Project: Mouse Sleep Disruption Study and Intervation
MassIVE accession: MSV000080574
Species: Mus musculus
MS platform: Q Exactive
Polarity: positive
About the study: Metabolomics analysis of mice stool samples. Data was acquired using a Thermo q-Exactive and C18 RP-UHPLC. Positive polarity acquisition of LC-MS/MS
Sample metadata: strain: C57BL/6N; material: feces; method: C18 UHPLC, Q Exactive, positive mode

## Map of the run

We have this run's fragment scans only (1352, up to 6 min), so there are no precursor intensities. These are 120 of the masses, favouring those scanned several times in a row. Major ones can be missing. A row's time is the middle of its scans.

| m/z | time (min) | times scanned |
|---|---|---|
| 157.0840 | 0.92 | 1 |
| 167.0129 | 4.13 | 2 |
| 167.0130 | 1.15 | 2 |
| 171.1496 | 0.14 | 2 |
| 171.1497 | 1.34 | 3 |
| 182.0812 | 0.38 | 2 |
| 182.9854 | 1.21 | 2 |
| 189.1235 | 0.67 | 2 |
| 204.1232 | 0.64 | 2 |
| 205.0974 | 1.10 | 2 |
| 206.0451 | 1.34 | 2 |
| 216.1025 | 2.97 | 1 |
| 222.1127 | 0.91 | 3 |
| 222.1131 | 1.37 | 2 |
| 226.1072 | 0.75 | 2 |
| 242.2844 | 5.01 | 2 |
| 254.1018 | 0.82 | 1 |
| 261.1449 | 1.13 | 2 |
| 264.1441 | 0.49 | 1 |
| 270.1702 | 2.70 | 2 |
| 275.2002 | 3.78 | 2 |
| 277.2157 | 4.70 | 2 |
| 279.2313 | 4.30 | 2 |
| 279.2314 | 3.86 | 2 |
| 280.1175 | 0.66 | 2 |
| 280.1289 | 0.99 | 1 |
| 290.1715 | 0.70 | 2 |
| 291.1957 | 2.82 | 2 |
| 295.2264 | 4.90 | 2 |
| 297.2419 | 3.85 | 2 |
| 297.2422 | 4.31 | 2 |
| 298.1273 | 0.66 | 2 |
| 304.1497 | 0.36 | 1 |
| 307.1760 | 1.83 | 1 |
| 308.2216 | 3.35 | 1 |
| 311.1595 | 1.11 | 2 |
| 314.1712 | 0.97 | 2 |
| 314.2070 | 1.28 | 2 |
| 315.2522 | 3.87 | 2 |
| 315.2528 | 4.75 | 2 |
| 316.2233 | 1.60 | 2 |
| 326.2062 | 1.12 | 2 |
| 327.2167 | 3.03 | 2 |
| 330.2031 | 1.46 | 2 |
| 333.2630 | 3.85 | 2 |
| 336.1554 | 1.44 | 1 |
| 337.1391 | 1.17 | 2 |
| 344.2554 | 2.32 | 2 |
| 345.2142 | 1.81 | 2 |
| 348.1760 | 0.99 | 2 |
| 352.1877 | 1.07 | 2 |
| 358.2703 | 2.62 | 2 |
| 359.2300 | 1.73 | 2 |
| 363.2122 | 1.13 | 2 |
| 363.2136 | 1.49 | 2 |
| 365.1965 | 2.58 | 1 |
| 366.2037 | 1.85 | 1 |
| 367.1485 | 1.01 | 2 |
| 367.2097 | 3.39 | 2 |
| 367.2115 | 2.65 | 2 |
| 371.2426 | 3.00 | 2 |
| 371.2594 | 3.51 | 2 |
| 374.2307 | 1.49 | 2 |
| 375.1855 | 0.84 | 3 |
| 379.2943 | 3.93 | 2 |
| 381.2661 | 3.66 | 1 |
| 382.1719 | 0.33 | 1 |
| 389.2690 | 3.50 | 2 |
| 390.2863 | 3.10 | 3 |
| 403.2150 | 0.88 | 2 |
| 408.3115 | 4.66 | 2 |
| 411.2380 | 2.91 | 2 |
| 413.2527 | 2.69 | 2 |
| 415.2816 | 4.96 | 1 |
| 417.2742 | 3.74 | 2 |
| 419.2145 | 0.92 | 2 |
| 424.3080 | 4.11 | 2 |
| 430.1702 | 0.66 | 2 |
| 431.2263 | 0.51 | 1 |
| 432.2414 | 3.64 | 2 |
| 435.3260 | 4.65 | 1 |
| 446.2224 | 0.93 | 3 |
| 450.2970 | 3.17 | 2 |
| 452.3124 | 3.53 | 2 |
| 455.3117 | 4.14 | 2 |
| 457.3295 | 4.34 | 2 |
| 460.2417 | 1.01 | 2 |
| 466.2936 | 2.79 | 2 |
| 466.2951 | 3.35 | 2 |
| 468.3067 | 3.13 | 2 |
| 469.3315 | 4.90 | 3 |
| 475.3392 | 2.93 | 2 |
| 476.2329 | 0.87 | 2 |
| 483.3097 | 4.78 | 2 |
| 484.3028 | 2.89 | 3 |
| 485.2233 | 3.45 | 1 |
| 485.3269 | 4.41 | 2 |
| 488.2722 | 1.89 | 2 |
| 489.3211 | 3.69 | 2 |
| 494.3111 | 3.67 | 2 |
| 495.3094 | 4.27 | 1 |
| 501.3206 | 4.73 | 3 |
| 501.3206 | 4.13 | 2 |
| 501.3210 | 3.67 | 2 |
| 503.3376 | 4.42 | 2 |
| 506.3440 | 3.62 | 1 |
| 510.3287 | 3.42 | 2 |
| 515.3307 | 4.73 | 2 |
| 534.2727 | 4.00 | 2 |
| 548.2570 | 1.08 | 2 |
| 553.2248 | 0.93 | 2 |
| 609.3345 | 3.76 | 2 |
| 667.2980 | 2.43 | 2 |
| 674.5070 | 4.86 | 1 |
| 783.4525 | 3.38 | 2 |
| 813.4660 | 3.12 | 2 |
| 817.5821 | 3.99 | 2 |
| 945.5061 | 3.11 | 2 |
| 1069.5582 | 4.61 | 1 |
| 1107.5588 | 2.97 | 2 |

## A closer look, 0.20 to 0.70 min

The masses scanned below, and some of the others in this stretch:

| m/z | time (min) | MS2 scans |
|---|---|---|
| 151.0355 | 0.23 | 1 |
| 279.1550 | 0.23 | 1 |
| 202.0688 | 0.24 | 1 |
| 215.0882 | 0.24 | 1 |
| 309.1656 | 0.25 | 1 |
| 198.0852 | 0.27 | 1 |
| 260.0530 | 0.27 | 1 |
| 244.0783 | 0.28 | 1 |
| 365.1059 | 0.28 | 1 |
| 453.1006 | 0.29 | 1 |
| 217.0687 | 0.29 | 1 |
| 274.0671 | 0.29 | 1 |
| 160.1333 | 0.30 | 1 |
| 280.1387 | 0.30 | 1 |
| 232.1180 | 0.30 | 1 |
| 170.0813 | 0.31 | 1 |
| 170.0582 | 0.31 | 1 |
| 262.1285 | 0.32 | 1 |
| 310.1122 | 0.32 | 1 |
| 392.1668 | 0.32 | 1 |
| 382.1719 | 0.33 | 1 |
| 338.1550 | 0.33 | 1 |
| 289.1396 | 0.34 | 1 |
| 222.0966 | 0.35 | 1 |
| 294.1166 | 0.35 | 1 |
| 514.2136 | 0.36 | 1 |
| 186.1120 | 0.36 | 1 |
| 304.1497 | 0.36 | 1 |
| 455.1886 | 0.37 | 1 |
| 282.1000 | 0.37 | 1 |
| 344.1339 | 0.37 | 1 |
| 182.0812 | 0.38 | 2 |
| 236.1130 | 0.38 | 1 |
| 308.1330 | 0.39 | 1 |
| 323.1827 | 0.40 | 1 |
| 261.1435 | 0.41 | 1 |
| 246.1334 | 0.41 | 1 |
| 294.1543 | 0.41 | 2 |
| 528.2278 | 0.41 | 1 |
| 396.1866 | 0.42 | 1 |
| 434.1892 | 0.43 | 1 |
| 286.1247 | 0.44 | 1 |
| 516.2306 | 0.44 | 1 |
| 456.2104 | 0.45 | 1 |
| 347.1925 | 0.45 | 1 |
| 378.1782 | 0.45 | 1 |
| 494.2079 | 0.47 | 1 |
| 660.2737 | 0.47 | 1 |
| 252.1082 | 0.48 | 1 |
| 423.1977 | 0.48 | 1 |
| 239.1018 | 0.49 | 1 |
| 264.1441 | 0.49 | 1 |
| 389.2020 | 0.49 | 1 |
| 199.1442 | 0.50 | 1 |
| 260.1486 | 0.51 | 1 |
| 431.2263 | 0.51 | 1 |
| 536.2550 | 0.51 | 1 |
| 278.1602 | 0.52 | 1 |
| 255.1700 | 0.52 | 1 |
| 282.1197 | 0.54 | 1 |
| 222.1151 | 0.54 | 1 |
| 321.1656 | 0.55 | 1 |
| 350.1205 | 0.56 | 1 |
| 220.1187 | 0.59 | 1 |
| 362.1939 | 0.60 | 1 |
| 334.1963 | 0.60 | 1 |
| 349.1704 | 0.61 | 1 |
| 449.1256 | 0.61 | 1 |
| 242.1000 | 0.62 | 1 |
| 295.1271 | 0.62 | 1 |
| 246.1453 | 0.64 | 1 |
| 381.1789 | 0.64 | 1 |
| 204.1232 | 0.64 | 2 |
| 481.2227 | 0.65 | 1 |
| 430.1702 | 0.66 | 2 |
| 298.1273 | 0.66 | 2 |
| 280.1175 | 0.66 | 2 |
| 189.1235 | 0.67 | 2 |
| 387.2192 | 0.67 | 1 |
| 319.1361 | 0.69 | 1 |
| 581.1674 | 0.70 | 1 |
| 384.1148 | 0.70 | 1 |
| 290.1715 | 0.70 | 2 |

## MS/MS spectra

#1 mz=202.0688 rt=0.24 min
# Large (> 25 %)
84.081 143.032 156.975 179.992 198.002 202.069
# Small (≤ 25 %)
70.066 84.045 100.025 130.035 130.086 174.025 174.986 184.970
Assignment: Likely formula C6H13NO5 ([M+Na]+, ion C6H13NNaO5+).

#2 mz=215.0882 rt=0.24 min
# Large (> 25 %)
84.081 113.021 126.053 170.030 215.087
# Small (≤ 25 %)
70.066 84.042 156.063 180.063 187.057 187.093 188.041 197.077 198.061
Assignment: Neutral losses: NH3 to 198.061, C2H4 to 187.057, C2H7N to 170.030.

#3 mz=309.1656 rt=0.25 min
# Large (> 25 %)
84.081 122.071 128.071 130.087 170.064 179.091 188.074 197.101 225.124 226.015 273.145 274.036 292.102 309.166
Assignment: Ion formula C12H25N2O7+; adduct and structure open. Likely class: Carboxylic acids and derivatives. A better scan would help confirm this.
Peaks:
- m/z 309.166 precursor
- m/z 273.145 C12H21N2O5+ loss of 2 H2O
- m/z 225.124 C11H17N2O3+
- m/z 197.101 C7H17O6+
- m/z 179.091 C7H15O5+
- m/z 130.087 C6H12NO2+
- m/z 128.071 C6H10NO2+
- m/z 84.081 C5H10N+

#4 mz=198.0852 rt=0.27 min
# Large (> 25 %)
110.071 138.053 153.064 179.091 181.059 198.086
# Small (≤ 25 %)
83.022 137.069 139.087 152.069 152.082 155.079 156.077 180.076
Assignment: [M+Na]+ of C6H13N3O3, probably Citrulline, NC(=O)NCCCC(N)C(=O)O.
Ranked candidates for C6H13N3O3 [M+Na]+:
- Citrulline, NC(=O)NCCCC(N)C(=O)O: 0.79
- none of these: 0.21
Peaks:
- m/z 198.086 precursor
- m/z 181.059 C6H10N2NaO3+ loss of NH3
- m/z 180.076 C6H11N3NaO2+ loss of H2O
- m/z 156.077 C6H10N3O2+
- m/z 155.079 C5H12N2NaO2+ loss of HNCO
- m/z 153.064 C5H10N2NaO2+ loss of CH3NO
- m/z 138.053 C5H9NNaO2+ loss of CH4N2O
- m/z 137.069 C5H10N2NaO+ loss of CH3NO2
- m/z 110.071 C5H8N3+

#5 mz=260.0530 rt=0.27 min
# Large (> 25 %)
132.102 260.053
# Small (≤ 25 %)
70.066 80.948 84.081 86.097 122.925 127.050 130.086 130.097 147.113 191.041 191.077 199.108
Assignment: Fragments with one fitting formula: 70.066 C4H8N+. Often a marker: 70.066 (proline immonium); isomers are possible.

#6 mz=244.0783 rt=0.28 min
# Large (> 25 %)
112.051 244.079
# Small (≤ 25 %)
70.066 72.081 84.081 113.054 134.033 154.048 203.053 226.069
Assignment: Likely formula C8H15NO6 ([M+Na]+, ion C8H15NNaO6+). Likely class: Organooxygen compounds.
Ranked candidates for C8H15NO6 [M+Na]+:
- N-Acetyl-D-Mannosamine, CC(=O)NC(C=O)C(O)C(O)C(O)CO: 0.21
- N-acetylglucosamine, CC(=O)NC1C(O)OC(CO)C(O)C1O: 0.11
- none of these: 0.68
Peaks:
- m/z 244.079 precursor
- m/z 226.069 C8H13NNaO5+ loss of H2O
- m/z 203.053 C6H12NaO6+ loss of C2H3N
- m/z 70.066 C4H8N+

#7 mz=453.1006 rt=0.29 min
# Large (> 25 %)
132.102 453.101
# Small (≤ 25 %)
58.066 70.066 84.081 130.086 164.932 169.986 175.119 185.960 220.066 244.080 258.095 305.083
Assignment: Fragments with one fitting formula: 84.081 C5H10N+, 70.066 C4H8N+, 58.066 C3H8N+. Often a marker: 84.081 (lysine or pipecolate immonium); isomers are possible.

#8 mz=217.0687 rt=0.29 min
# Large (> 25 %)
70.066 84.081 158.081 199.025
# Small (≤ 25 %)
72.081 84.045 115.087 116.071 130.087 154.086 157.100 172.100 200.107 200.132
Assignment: Fragments with one fitting formula: 84.045 C4H6NO+, 70.066 C4H8N+. Often a marker: 70.066 (proline immonium); isomers are possible.

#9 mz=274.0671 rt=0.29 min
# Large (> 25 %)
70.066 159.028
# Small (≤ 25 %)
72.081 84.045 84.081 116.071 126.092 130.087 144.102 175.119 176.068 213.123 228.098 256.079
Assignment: Fragments with one fitting formula: 116.071 C5H10NO2+, 84.081 C5H10N+, 84.045 C4H6NO+, 72.081 C4H10N+, 70.066 C4H8N+. Often a marker: 84.081 (lysine or pipecolate immonium), 70.066 (proline immonium); isomers are possible. Ranked ion formulas (unconfirmed): C9H12N3O7+, score 0.41.

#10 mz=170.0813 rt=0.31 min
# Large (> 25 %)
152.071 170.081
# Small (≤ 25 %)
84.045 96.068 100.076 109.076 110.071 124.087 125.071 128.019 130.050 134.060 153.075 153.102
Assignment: [M+H]+ of C8H11NO3; best candidate, uncertain: pyridoxine, Cc1ncc(CO)c(CO)c1O. A better scan would help confirm this.
Ranked candidates for C8H11NO3 [M+H]+:
- pyridoxine, Cc1ncc(CO)c(CO)c1O: 0.65
- none of these: 0.35
Peaks:
- m/z 170.081 precursor
- m/z 152.071 C8H10NO2+ loss of H2O
- m/z 134.060 C8H8NO+ loss of 2 H2O
- m/z 130.050 C5H8NO3+ loss of C3H4
- m/z 100.076 C5H10NO+ loss of C3H2O2
- m/z 84.045 C4H6NO+ loss of C4H6O2

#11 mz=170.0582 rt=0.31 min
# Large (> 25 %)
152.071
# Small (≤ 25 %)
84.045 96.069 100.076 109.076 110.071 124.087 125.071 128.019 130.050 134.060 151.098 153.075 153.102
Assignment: Best ion formula, uncertain: C9H9NNaO+. May be an in-source fragment. Much of the strong signal is not assigned to this ion.

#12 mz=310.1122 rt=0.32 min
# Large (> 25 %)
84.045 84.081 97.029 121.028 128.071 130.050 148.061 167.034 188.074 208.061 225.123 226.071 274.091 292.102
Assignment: [M+H]+ of C11H19NO9; best candidate, uncertain: N-acetylneuraminate, CC(=O)NC1C(O)CC(O)(C(=O)O)OC1C(O)C(O)CO. Likely class: Organooxygen compounds.
Ranked candidates for C11H19NO9 [M+H]+:
- N-acetylneuraminate, CC(=O)NC1C(O)CC(O)(C(=O)O)OC1C(O)C(O)CO: 0.56
- Aceneuramic acid, CC(=O)NC(C(O)CC(=O)C(=O)O)C(O)C(O)C(O)CO: 0.08
- CC(=O)NC(C(O)C(O)CO)C1OC(O)(C(=O)O)CC1O: 0.04
- CC(=O)NC1C(O)CC2(OC1C(O)C(O)CO)OC2(O)O: 0.03
- none of these: 0.29
Peaks:
- m/z 292.102 C11H18NO8+ loss of H2O
- m/z 274.091 C11H16NO7+ loss of 2 H2O
- m/z 226.071 C10H12NO5+
- m/z 208.061 C10H10NO4+
- m/z 167.034 C8H7O4+
- m/z 148.061 C5H10NO4+
- m/z 130.050 C5H8NO3+
- m/z 128.071 C6H10NO2+
- m/z 121.028 C7H5O2+
- m/z 97.029 C5H5O2+
- m/z 84.081 C5H10N+
- m/z 84.045 C4H6NO+

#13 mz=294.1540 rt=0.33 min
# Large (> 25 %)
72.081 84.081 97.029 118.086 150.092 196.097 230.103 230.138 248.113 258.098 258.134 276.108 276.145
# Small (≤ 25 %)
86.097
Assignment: Likely formula C12H23NO7 ([M+H]+, ion C12H24NO7+).
Peaks:
- m/z 276.145 C12H22NO6+ loss of H2O
- m/z 258.134 C12H20NO5+ loss of 2 H2O
- m/z 248.113 C10H18NO6+ loss of C2H6O
- m/z 230.138 C11H20NO4+ loss of CH2O2 + H2O
- m/z 230.103 C10H16NO5+
- m/z 196.097 C10H14NO3+
- m/z 150.092 C9H12NO+
- m/z 118.086 C5H12NO2+
- m/z 97.029 C5H5O2+
- m/z 86.097 C5H12N+
- m/z 84.081 C5H10N+
- m/z 72.081 C4H10N+

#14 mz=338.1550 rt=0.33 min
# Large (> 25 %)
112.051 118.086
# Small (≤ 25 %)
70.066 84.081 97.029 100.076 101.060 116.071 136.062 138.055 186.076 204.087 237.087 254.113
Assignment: Likely formula C12H23N3O8 ([M+H]+, ion C12H24N3O8+). A better scan would help confirm this.
Ranked candidates for C12H23N3O8 [M+H]+:
- NC(=O)NCCCC(NCC(=O)C(O)C(O)C(O)CO)C(=O)O (in silico): 0.10
- none of these: 0.90
Peaks:
- m/z 254.113 C11H16N3O4+
- m/z 237.087 C11H13N2O4+
- m/z 204.087 C8H14NO5+
- m/z 186.076 C8H12NO4+
- m/z 138.055 C7H8NO2+
- m/z 118.086 C5H12NO2+
- m/z 116.071 C5H10NO2+
- m/z 112.051 C4H6N3O+
- m/z 101.060 C5H9O2+
- m/z 100.076 C5H10NO+
- m/z 97.029 C5H5O2+
- m/z 84.081 C5H10N+
- m/z 70.066 C4H8N+

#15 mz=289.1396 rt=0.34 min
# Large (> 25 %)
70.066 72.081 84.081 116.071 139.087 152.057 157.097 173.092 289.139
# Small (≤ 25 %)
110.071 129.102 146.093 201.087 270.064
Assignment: Likely formula C12H20N2O6 ([M+H]+, ion C12H21N2O6+).
Peaks:
- m/z 289.139 precursor
- m/z 201.087 C8H13N2O4+ loss of C4H8O2
- m/z 173.092 C7H13N2O3+
- m/z 157.097 C7H13N2O2+
- m/z 152.057 C4H10NO5+
- m/z 139.087 C7H11N2O+
- m/z 129.102 C6H13N2O+
- m/z 116.071 C5H10NO2+
- m/z 84.081 C5H10N+
- m/z 72.081 C4H10N+
- m/z 70.066 C4H8N+

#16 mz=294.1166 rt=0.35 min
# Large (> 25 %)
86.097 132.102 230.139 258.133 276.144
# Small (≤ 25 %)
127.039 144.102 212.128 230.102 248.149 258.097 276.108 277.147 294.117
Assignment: Best ion formula, uncertain: C11H20NO8+.

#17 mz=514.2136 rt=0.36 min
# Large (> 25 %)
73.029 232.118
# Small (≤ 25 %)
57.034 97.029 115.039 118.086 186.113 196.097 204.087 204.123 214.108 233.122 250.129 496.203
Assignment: Ranked ion formulas (unconfirmed): C20H36NO14+, score 0.84. The first would be C20H35NO14 as [M+H]+. Under C20H36NO14+: assigned product ions: 496.203 C20H34NO13+, 250.129 C10H20NO6+, 232.118 C10H18NO5+, 214.108 C10H16NO4+, 204.123 C9H18NO4+, 204.087 C8H14NO5+, 196.097 C10H14NO3+, 186.113 C9H16NO3+, 118.086 C5H12NO2+, 115.039 C5H7O3+, 97.029 C5H5O2+, 73.029 C3H5O2+, 57.034 C3H5O+.

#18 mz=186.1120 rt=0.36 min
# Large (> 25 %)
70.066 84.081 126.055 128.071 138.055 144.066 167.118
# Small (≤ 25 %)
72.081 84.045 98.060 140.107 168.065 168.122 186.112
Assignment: Best ion formula, uncertain: C9H16NO3+.
Peaks:
- m/z 186.112 precursor
- m/z 144.066 C6H10NO3+ loss of C3H6
- m/z 140.107 C8H14NO+ loss of CH2O2
- m/z 138.055 C7H8NO2+
- m/z 128.071 C6H10NO2+ loss of C3H6O
- m/z 126.055 C6H8NO2+ loss of C3H8O
- m/z 98.060 C5H8NO+ loss of C4H8O2
- m/z 84.081 C5H10N+
- m/z 84.045 C4H6NO+
- m/z 72.081 C4H10N+
- m/z 70.066 C4H8N+

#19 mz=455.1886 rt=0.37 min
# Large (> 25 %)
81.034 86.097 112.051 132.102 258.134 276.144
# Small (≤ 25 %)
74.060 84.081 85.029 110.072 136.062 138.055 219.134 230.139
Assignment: Ion formula C18H27N6O8+; adduct and structure open. A better scan would help confirm this.
Peaks:
- m/z 138.055 C7H8NO2+
- m/z 136.062 C5H6N5+
- m/z 132.102 C6H14NO2+
- m/z 112.051 C4H6N3O+
- m/z 110.072 C5H8N3+
- m/z 86.097 C5H12N+
- m/z 85.029 C4H5O2+
- m/z 84.081 C5H10N+
- m/z 81.034 C5H5O+
- m/z 74.060 C3H8NO+

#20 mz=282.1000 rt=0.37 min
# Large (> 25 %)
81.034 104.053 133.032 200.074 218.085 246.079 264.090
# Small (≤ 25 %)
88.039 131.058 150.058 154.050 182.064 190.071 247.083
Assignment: Likely formula C10H19NO6S ([M+H]+, ion C10H20NO6S+).
Ranked candidates for C10H19NO6S [M+H]+:
- CSCCC(NCC(=O)C(O)C(O)CO)C(=O)O: 0.12
- none of these: 0.88
Peaks:
- m/z 264.090 C10H18NO5S+ loss of H2O
- m/z 246.079 C10H16NO4S+ loss of 2 H2O
- m/z 218.085 C9H16NO3S+ loss of CH2O2 + H2O
- m/z 200.074 C9H14NO2S+
- m/z 190.071 C7H12NO5+ loss of C3H8OS
- m/z 182.064 C9H12NOS+
- m/z 154.050 C7H8NO3+
- m/z 150.058 C5H12NO2S+
- m/z 133.032 C5H9O2S+
- m/z 104.053 C4H10NS+
- m/z 88.039 C3H6NO2+
- m/z 81.034 C5H5O+

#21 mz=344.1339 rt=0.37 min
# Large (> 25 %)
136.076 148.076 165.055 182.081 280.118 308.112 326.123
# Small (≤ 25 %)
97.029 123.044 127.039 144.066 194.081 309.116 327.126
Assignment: [M+H]+ of C15H21NO8; probably N-Fructosyl tyrosine, O=C(O)C(Cc1ccc(O)cc1)NCC1(O)OC(CO)C(O)C1O or a near isomer. Likely class: Carboxylic acids and derivatives.
Ranked candidates for C15H21NO8 [M+H]+:
- N-Fructosyl tyrosine, O=C(O)C(Cc1ccc(O)cc1)NCC1(O)OC(CO)C(O)C1O: 0.27
- N-(1-deoxy-fructopyranos-1-yl)-tyrosine betaine, O=C(O)C(Cc1ccc(O)cc1)NCC1(O)OCC(O)C(O)C1O: 0.15
- O=C(O)C(Cc1ccc(O)cc1)NCC(=O)C(O)C(O)C(O)CO: 0.03
- none of these: 0.55
Peaks:
- m/z 326.123 C15H20NO7+ loss of H2O
- m/z 308.112 C15H18NO6+ loss of 2 H2O
- m/z 280.118 C14H18NO5+ loss of CH2O2 + H2O
- m/z 194.081 C10H12NO3+
- m/z 182.081 C9H12NO3+
- m/z 165.055 C9H9O3+
- m/z 148.076 C9H10NO+
- m/z 144.066 C6H10NO3+
- m/z 136.076 C8H10NO+
- m/z 127.039 C6H7O3+
- m/z 123.044 C7H7O2+
- m/z 97.029 C5H5O2+

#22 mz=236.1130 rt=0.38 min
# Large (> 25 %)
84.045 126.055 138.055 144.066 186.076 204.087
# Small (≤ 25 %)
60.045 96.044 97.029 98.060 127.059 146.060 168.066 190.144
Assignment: [M+H]+ of C9H17NO6; probably Methyl 2-acetamido-2-deoxy-glucopyranoside, COC1OC(CO)C(O)C(O)C1NC(C)=O or a near isomer. Likely class: Organooxygen compounds.
Ranked candidates for C9H17NO6 [M+H]+:
- Methyl 2-acetamido-2-deoxy-glucopyranoside, COC1OC(CO)C(O)C(O)C1NC(C)=O: 0.29
- COC1OC(CO)C(O)C(NC(C)=O)C1O: 0.04
- COC1OC(C(O)CO)C(O)C1NC(C)=O: 0.03
- none of these: 0.64
Peaks:
- m/z 204.087 C8H14NO5+ loss of CH4O
- m/z 186.076 C8H12NO4+
- m/z 168.066 C8H10NO3+
- m/z 146.060 C9H8NO+
- m/z 144.066 C6H10NO3+ loss of C3H8O3
- m/z 138.055 C7H8NO2+
- m/z 126.055 C6H8NO2+
- m/z 98.060 C5H8NO+
- m/z 97.029 C5H5O2+
- m/z 96.044 C5H6NO+
- m/z 84.045 C4H6NO+
- m/z 60.045 C2H6NO+

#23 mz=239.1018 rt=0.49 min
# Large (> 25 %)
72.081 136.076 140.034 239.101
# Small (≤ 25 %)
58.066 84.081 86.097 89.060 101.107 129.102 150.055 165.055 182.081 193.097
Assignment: [M+H]+ of C11H14N2O4; a weak lead is Gly-Tyr, NCC(=O)NC(Cc1ccc(O)cc1)C(=O)O or something close to it. Likely class: Carboxylic acids and derivatives.
Peaks:
- m/z 239.101 precursor
- m/z 193.097 C10H13N2O2+ loss of CH2O2
- m/z 182.081 C9H12NO3+ loss of C2H3NO
- m/z 165.055 C9H9O3+ loss of C2H6N2O
- m/z 150.055 C8H8NO2+ loss of C3H7NO2
- m/z 140.034 C6H6NO3+ loss of C5H9NO
- m/z 136.076 C8H10NO+
- m/z 89.060 C4H9O2+
- m/z 86.097 C5H12N+
- m/z 84.081 C5H10N+
- m/z 72.081 C4H10N+
- m/z 58.066 C3H8N+

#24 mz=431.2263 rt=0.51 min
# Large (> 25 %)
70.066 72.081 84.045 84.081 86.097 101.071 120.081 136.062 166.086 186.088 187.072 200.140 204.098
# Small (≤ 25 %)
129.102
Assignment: Likely formula C17H30N6O7 ([M+H]+, ion C17H31N6O7+). A better scan would help confirm this.
Ranked candidates for C17H30N6O7 [M+H]+:
- CC(C)CC(NC(=O)C(N)CC(N)=O)C(=O)NC(CCC(N)=O)C(=O)NCC(=O)O: 0.06
- CCC(C)C(NC(=O)C(N)CC(N)=O)C(=O)NC(CCC(N)=O)C(=O)NCC(=O)O (in silico): 0.04
- none of these: 0.90
Peaks:
- m/z 204.098 C7H14N3O4+
- m/z 200.140 C9H18N3O2+
- m/z 186.088 C7H12N3O3+
- m/z 166.086 C9H12NO2+
- m/z 136.062 C5H6N5+
- m/z 129.102 C6H13N2O+
- m/z 120.081 C8H10N+
- m/z 101.071 C4H9N2O+
- m/z 86.097 C5H12N+
- m/z 84.081 C5H10N+
- m/z 84.045 C4H6NO+
- m/z 72.081 C4H10N+
- m/z 70.066 C4H8N+

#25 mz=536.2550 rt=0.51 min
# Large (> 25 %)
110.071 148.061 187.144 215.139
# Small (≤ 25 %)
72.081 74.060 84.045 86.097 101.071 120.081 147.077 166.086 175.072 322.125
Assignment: Fragments with one fitting formula: 120.081 C8H10N+, 101.071 C4H9N2O+, 86.097 C5H12N+, 84.045 C4H6NO+, 74.060 C3H8NO+, 72.081 C4H10N+. Often a marker: 120.081 (phenylalanine immonium), 86.097 (leucine or isoleucine immonium); isomers are possible.

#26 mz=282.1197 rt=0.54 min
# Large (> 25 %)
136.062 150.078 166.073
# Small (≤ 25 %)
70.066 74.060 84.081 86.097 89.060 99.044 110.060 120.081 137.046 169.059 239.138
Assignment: Likely formula C11H15N5O4 ([M+H]+, ion C11H16N5O4+). Likely class: Purine nucleosides.
Peaks:
- m/z 169.059 C5H7N5O2+•
- m/z 166.073 C6H8N5O+
- m/z 150.078 C6H8N5+
- m/z 137.046 C5H5N4O+
- m/z 136.062 C5H6N5+
- m/z 120.081 C8H10N+
- m/z 110.060 C6H8NO+
- m/z 99.044 C5H7O2+
- m/z 89.060 C4H9O2+
- m/z 86.097 C5H12N+
- m/z 84.081 C5H10N+
- m/z 74.060 C3H8NO+
- m/z 70.066 C4H8N+

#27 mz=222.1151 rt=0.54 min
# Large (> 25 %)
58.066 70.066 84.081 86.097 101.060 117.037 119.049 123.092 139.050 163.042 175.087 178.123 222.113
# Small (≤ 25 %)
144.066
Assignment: Neutral losses: C3H9N to 163.042. Fragments with one fitting formula: 86.097 C5H12N+, 84.081 C5H10N+, 70.066 C4H8N+, 58.066 C3H8N+. Often a marker: 86.097 (leucine or isoleucine immonium), 84.081 (lysine or pipecolate immonium), 70.066 (proline immonium); isomers are possible.

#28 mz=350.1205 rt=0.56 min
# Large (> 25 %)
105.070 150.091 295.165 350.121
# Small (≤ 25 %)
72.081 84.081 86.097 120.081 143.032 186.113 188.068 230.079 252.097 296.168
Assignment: [M+Na]+ of C15H21NO7; best candidate, uncertain: O=CC(NC(Cc1ccccc1)C(=O)O)C(O)C(O)C(O)CO. A better scan would help confirm this.
Ranked candidates for C15H21NO7 [M+Na]+:
- O=CC(NC(Cc1ccccc1)C(=O)O)C(O)C(O)C(O)CO: 0.63
- none of these: 0.37
Peaks:
- m/z 350.121 precursor
- m/z 230.079 C11H13NNaO3+
- m/z 188.068 C9H11NNaO2+
- m/z 186.113 C9H16NO3+
- m/z 150.091 C9H12NO+
- m/z 143.032 C4H8NaO4+
- m/z 120.081 C8H10N+
- m/z 105.070 C8H9+
- m/z 86.097 C5H12N+
- m/z 84.081 C5H10N+
- m/z 72.081 C4H10N+

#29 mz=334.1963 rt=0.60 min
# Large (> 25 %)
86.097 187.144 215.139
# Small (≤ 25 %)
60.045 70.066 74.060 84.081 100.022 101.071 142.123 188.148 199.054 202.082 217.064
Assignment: [M+H]+ of C14H27N3O6; a weak lead is Leu-Thr-Thr, CC(C)CC(N)C(=O)NC(C(=O)NC(C(=O)O)C(C)O)C(C)O or something close to it.
Ranked candidates for C14H27N3O6 [M+H]+:
- Leu-Thr-Thr, CC(C)CC(N)C(=O)NC(C(=O)NC(C(=O)O)C(C)O)C(C)O: 0.28
- Ile-Thr-Thr, CCC(C)C(N)C(=O)NC(C(=O)NC(C(=O)O)C(C)O)C(C)O: 0.08
- none of these: 0.64
Peaks:
- m/z 215.139 C10H19N2O3+
- m/z 202.082 C7H12N3O4+
- m/z 187.144 C9H19N2O2+
- m/z 142.123 C8H16NO+
- m/z 101.071 C4H9N2O+
- m/z 86.097 C5H12N+
- m/z 84.081 C5H10N+
- m/z 74.060 C3H8NO+
- m/z 70.066 C4H8N+
- m/z 60.045 C2H6NO+

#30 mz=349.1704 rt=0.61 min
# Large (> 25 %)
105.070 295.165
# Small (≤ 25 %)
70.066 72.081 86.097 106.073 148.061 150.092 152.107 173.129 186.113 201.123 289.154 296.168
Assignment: Fragments with one fitting formula: 105.070 C8H9+, 86.097 C5H12N+, 72.081 C4H10N+, 70.066 C4H8N+. Often a marker: 86.097 (leucine or isoleucine immonium); isomers are possible.

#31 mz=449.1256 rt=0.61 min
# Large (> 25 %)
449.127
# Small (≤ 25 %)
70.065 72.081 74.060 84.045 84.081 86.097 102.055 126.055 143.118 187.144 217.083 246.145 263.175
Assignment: Fragments with one fitting formula: 102.055 C4H8NO2+, 86.097 C5H12N+, 84.081 C5H10N+, 84.045 C4H6NO+, 74.060 C3H8NO+, 72.081 C4H10N+, 70.065 C4H8N+. Often a marker: 86.097 (leucine or isoleucine immonium), 84.081 (lysine or pipecolate immonium), 84.045 (glutamate or glutamine fragment); isomers are possible.

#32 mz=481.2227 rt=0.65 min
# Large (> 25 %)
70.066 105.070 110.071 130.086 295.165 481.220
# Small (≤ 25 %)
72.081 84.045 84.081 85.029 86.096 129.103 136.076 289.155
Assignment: Fragments with one fitting formula: 129.103 C6H13N2O+, 105.070 C8H9+, 86.096 C5H12N+, 85.029 C4H5O2+, 84.081 C5H10N+, 84.045 C4H6NO+, 72.081 C4H10N+, 70.066 C4H8N+. Often a marker: 86.096 (leucine or isoleucine immonium), 84.081 (lysine or pipecolate immonium), 84.045 (glutamate or glutamine fragment); isomers are possible.

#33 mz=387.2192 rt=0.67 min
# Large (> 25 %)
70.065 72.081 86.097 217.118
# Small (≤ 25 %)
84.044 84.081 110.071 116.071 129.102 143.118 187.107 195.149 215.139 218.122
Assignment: Fragments with one fitting formula: 116.071 C5H10NO2+, 86.097 C5H12N+, 84.081 C5H10N+, 84.044 C4H6NO+, 72.081 C4H10N+, 70.065 C4H8N+. Often a marker: 86.097 (leucine or isoleucine immonium), 84.081 (lysine or pipecolate immonium), 70.065 (proline immonium); isomers are possible.

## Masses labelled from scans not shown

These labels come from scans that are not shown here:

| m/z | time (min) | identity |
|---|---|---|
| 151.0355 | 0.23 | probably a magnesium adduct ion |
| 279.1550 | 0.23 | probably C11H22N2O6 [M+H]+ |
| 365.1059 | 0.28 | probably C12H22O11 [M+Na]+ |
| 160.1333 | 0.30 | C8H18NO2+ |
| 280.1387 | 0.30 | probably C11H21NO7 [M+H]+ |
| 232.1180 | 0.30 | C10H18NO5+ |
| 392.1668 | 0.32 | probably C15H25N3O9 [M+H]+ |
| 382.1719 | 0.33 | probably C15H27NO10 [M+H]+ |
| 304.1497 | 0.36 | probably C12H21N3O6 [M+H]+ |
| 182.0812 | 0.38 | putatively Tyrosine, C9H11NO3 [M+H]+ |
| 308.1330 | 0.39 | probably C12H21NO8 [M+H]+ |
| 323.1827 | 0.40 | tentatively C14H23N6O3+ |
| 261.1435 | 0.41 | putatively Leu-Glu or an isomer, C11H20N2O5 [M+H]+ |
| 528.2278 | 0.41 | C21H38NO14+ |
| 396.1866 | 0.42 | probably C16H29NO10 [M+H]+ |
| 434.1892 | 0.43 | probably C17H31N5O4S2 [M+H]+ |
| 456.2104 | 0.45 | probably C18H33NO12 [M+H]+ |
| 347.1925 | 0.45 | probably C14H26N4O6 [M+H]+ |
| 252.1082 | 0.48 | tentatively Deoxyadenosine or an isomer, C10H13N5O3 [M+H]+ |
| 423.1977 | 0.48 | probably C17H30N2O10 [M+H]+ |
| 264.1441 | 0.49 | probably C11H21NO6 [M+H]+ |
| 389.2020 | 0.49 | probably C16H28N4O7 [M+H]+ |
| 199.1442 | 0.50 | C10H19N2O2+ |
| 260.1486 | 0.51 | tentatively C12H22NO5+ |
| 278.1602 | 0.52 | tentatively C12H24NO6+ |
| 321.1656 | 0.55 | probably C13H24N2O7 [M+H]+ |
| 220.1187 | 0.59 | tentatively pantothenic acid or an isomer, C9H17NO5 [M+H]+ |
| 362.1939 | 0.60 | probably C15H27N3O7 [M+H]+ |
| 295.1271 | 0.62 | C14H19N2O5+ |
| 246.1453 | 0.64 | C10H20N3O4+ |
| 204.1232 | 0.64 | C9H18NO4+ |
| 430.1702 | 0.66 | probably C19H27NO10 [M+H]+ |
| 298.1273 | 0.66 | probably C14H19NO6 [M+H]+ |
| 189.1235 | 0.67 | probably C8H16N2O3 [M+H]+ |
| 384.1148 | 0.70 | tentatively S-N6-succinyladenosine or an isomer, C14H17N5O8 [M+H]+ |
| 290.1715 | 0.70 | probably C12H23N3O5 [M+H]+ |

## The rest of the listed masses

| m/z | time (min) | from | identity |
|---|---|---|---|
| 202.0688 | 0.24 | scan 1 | probably C6H13NO5 [M+Na]+ |
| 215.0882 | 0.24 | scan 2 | unlabelled |
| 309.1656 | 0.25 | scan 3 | probably C12H25N2O7+ |
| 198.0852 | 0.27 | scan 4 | likely Citrulline, C6H13N3O3 [M+Na]+ |
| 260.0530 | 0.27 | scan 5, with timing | probably [M+K]+ of the molecule that gives 244.0783 (C8H15NO6) |
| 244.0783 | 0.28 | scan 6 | probably C8H15NO6 [M+Na]+ |
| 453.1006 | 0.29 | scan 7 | unlabelled |
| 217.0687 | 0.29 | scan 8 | unlabelled |
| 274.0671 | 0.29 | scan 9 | unlabelled |
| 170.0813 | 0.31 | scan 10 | tentatively pyridoxine, C8H11NO3 [M+H]+ |
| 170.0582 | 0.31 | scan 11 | tentatively C9H9NNaO+ (the spectrum may be mixed) |
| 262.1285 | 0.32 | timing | probably [M+H-H2O]+ of the molecule that gives 280.1387 (C11H21NO7) |
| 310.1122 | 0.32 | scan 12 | tentatively N-acetylneuraminate, C11H19NO9 [M+H]+ |
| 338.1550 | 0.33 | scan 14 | probably C12H23N3O8 [M+H]+ |
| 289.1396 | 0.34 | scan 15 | probably C12H20N2O6 [M+H]+ |
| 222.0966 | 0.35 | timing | probably [M+H]+ of the molecule that gives 244.0783 (C8H15NO6) |
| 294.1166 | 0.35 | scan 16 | tentatively C11H20NO8+ |
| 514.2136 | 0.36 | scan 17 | unlabelled |
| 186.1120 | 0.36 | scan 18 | tentatively C9H16NO3+ |
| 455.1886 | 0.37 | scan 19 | probably C18H27N6O8+ |
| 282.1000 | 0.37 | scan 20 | probably C10H19NO6S [M+H]+ |
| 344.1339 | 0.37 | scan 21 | likely N-Fructosyl tyrosine or an isomer, C15H21NO8 [M+H]+ |
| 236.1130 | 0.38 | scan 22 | likely Methyl 2-acetamido-2-deoxy-glucopyranoside or an isomer, C9H17NO6 [M+H]+ |
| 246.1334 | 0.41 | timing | probably [M+H-H2O]+ of the molecule that gives 264.1441 (C11H21NO6) |
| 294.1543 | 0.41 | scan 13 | probably C12H23NO7 [M+H]+ |
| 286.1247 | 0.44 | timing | probably [M+Na]+ of the molecule that gives 264.1441 (C11H21NO6) |
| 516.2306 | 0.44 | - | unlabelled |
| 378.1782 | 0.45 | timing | probably [M+H-H2O]+ of the molecule that gives 396.1866 (C16H29NO10) |
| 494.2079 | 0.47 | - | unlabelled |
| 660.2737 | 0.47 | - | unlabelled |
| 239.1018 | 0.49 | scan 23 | tentatively Gly-Tyr or an isomer, C11H14N2O4 [M+H]+ |
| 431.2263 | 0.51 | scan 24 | probably C17H30N6O7 [M+H]+ |
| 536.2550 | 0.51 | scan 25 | unlabelled |
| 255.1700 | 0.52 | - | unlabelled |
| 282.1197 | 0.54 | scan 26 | probably C11H15N5O4 [M+H]+ |
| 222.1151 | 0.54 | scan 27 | unlabelled |
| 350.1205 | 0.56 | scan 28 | tentatively O=CC(NC(Cc1ccccc1)C(=O)O)C(O)C(O)C(O)CO, C15H21NO7 [M+Na]+ |
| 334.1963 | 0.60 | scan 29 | tentatively Leu-Thr-Thr or an isomer, C14H27N3O6 [M+H]+ |
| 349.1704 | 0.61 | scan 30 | unlabelled |
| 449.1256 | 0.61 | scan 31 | unlabelled |
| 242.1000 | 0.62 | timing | probably [M+Na]+ of the molecule that gives 220.1187 (tentatively pantothenic acid or an isomer) |
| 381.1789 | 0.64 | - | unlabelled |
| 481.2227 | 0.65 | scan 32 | unlabelled |
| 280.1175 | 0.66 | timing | probably [M+H-H2O]+ of the molecule that gives 298.1273 (C14H19NO6) |
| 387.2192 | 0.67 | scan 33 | unlabelled |
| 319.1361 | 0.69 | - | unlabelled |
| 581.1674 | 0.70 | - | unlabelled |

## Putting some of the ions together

- At 0.28 min, 3 masses probably come from one molecule, C8H15NO6: 244.0783 [M+Na]+, 222.0966 [M+H]+ and 260.0530 [M+K]+.
- At 0.30 min, 2 masses probably come from one molecule, C11H21NO7: 280.1387 [M+H]+ and 262.1285 [M+H-H2O]+.
- At 0.42 min, 2 masses probably come from one molecule, C16H29NO10: 396.1866 [M+H]+ and 378.1782 [M+H-H2O]+.
- At 0.49 min, 3 masses probably come from one molecule, C11H21NO6: 264.1441 [M+H]+, 286.1247 [M+Na]+ and 246.1334 [M+H-H2O]+.
- At 0.59 min, 2 masses probably come from one molecule, tentatively pantothenic acid or an isomer (C9H17NO5): 220.1187 [M+H]+ and 242.1000 [M+Na]+.
- At 0.66 min, 2 masses probably come from one molecule, C14H19NO6: 298.1273 [M+H]+ and 280.1175 [M+H-H2O]+.